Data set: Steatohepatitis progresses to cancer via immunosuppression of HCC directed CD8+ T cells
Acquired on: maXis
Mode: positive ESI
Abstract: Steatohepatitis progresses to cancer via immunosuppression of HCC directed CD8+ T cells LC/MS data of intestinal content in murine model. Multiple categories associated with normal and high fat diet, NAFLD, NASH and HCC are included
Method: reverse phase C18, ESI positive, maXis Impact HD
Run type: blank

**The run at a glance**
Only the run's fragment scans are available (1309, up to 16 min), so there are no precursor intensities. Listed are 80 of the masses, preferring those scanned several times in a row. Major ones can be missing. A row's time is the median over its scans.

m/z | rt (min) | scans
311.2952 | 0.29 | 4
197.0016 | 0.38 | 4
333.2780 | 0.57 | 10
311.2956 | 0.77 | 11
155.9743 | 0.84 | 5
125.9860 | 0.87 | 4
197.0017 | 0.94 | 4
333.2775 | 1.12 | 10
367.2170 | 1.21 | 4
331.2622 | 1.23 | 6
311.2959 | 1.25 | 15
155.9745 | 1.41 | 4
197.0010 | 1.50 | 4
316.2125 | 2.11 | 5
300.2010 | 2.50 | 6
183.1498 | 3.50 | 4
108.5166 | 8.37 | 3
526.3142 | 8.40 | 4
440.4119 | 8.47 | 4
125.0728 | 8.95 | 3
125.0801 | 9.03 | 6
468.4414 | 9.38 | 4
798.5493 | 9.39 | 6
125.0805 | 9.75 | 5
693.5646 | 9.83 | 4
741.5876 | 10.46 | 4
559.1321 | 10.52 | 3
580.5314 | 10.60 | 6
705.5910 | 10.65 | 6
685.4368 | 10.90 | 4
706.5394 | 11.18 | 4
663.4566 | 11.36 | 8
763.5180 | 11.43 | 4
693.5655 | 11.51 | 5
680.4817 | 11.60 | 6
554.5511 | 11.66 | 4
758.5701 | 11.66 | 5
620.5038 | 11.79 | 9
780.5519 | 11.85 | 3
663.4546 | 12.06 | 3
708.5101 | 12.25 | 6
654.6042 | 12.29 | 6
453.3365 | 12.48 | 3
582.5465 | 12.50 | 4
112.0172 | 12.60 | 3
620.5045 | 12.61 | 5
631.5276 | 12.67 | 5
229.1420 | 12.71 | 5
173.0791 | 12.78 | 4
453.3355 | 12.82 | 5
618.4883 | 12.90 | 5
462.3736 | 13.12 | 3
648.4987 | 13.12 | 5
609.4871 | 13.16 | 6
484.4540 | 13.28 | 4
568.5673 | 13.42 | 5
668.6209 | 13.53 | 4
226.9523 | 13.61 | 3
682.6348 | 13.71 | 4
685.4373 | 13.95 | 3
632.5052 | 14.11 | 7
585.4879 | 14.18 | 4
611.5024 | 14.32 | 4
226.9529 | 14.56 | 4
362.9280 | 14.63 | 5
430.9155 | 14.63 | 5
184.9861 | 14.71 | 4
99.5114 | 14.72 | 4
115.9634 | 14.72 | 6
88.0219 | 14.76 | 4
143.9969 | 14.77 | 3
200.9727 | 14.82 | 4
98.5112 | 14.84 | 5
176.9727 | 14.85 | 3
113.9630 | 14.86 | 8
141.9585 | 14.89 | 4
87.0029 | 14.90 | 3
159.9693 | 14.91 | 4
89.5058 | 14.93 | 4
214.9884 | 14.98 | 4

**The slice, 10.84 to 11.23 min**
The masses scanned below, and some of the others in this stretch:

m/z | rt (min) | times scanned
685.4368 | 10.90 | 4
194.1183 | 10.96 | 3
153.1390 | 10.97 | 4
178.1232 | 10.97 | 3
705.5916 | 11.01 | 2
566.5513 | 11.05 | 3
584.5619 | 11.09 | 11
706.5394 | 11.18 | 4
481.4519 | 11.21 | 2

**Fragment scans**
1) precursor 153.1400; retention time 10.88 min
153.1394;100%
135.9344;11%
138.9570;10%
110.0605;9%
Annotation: Ion formula probably C9H17N2+. This scan alone may not settle the call.

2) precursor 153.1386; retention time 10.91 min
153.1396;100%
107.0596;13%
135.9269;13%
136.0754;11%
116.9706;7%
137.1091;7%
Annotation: Ion formula probably C9H17N2+. This scan alone may not settle the call.

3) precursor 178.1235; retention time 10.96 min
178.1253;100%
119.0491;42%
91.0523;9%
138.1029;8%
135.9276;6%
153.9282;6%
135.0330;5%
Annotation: Precursor loses C3H9N to 119.0491. Formula candidates: C11H16NO+ 0.31.

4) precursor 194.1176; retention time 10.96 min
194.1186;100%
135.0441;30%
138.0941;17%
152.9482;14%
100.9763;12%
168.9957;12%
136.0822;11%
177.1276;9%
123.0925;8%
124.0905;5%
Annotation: Ion formula probably C11H16NO2+.

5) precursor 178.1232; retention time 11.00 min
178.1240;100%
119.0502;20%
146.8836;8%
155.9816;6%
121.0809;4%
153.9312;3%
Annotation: Ion formula probably C11H16NO+.

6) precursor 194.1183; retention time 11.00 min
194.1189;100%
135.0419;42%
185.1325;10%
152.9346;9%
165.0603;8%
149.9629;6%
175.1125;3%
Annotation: The ion is C11H16NO2+. This scan alone may not settle the call.

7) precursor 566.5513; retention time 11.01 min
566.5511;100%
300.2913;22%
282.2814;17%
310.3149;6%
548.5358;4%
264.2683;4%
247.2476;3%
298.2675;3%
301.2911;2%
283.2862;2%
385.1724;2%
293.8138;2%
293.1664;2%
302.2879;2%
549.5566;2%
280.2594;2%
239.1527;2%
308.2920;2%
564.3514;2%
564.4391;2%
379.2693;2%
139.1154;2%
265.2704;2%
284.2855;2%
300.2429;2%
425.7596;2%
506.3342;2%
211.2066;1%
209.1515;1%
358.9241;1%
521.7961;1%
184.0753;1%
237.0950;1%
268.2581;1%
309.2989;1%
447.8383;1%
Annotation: Ion formula probably C36H72NO3+.
Annotated peaks:
  209.1515 C13H21O2+
  211.2066 C14H27O+
  264.2683 C18H34N+
  282.2814 C18H36NO+
  300.2913 C18H38NO2+
  301.2911 C22H37+
  308.2920 C20H38NO+
  548.5358 C36H70NO2+
  566.5511 C36H72NO3+ precursor

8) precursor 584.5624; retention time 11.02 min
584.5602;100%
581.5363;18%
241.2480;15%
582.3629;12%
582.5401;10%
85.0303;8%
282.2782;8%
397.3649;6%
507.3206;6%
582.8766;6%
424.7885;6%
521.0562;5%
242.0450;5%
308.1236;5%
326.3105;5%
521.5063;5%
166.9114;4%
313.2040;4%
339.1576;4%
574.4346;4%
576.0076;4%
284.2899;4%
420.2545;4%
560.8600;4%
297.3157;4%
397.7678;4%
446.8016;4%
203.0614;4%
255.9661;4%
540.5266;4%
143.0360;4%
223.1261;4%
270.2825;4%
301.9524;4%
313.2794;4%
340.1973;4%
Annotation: Ion formula probably C36H74NO4+.

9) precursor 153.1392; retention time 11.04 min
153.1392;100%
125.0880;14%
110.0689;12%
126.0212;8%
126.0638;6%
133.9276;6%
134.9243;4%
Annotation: Ion formula probably C9H17N2+. This scan alone may not settle the call.

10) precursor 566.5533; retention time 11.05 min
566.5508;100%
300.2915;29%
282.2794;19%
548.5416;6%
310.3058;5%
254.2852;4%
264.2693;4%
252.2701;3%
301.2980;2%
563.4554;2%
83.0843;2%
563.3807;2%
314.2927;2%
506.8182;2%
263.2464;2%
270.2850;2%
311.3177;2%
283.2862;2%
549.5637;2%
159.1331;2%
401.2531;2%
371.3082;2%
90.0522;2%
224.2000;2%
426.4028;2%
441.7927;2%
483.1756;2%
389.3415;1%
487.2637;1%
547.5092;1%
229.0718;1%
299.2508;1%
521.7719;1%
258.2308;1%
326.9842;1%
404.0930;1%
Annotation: Ion formula probably C36H72NO3+.
Annotated peaks:
  83.0843 C6H11+
  224.2000 C14H26NO+
  252.2701 C17H34N+
  254.2852 C17H36N+
  264.2693 C18H34N+
  282.2794 C18H36NO+
  300.2915 C18H38NO2+
  548.5416 C36H70NO2+
  566.5508 C36H72NO3+ precursor

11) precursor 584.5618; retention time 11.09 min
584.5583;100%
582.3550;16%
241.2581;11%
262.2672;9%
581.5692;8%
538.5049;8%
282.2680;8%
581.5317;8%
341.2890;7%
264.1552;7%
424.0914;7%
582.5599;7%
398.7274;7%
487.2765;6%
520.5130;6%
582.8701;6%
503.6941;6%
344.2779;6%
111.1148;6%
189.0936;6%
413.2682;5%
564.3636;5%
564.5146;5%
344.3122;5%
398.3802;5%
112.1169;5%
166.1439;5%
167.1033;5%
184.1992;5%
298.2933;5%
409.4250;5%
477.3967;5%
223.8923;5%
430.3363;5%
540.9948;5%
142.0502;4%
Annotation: Ion formula probably C36H74NO4+. This scan alone may not settle the call.

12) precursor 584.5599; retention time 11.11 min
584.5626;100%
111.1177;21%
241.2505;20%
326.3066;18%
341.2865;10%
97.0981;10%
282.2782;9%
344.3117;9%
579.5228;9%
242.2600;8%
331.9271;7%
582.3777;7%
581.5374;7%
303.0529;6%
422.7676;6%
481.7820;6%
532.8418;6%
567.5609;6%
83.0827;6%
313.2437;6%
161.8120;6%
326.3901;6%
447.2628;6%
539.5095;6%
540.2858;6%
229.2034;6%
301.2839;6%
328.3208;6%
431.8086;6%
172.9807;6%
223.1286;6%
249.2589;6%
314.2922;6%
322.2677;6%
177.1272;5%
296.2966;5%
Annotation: Ion formula probably C36H74NO4+.

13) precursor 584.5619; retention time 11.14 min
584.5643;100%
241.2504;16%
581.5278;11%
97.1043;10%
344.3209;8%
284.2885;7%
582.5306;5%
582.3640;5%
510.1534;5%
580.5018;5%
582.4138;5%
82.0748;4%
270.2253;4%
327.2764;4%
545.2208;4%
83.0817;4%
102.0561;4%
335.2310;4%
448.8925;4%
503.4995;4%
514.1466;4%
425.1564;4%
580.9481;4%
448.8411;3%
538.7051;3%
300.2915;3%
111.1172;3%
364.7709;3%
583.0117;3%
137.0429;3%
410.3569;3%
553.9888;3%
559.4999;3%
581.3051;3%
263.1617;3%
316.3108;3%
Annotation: Ion formula probably C36H74NO4+.

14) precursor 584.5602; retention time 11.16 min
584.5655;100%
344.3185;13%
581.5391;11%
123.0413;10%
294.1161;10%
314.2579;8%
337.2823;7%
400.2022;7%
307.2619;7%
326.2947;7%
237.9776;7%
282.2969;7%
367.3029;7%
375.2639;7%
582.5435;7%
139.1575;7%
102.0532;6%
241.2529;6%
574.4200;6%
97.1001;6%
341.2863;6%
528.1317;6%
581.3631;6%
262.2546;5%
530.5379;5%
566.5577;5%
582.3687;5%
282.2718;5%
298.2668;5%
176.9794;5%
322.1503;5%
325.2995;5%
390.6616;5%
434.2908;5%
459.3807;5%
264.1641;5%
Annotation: Ion formula probably C36H74NO4+. This scan alone may not settle the call.

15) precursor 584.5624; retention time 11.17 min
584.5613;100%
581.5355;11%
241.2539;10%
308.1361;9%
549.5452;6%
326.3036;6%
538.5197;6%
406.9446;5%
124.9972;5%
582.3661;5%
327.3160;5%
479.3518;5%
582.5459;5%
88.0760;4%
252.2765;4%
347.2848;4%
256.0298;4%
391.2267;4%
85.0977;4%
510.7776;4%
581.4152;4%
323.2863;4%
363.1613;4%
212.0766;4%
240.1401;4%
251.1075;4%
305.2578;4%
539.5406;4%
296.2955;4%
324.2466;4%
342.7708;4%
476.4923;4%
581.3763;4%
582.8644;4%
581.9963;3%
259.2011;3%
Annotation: Ion formula probably C36H74NO4+. This scan alone may not settle the call.

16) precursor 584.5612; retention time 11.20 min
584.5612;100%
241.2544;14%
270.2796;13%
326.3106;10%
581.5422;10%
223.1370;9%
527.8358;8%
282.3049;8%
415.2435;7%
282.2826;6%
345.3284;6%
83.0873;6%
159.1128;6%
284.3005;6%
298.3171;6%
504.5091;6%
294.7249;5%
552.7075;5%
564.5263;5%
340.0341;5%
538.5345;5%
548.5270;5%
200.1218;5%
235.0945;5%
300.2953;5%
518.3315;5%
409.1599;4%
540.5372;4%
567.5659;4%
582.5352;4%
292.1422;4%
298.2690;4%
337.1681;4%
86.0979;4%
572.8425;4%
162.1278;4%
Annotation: Ion formula probably C36H74NO4+.

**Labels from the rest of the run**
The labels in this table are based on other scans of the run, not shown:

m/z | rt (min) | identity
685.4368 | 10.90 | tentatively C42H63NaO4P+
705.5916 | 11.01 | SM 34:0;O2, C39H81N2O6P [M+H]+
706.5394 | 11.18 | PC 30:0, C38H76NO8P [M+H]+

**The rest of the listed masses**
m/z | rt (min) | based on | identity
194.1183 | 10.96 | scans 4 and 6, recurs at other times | tentatively C11H16NO2+ (perhaps background, or a peak's tail)
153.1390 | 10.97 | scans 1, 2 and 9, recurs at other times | tentatively C9H17N2+ (perhaps background, or a peak's tail)
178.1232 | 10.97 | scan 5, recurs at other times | tentatively C11H16NO+ (perhaps background, or a peak's tail)
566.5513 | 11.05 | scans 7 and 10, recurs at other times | tentatively C36H72NO3+ (perhaps background, or a peak's tail)
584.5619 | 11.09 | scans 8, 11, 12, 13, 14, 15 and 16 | tentatively C36H74NO4+
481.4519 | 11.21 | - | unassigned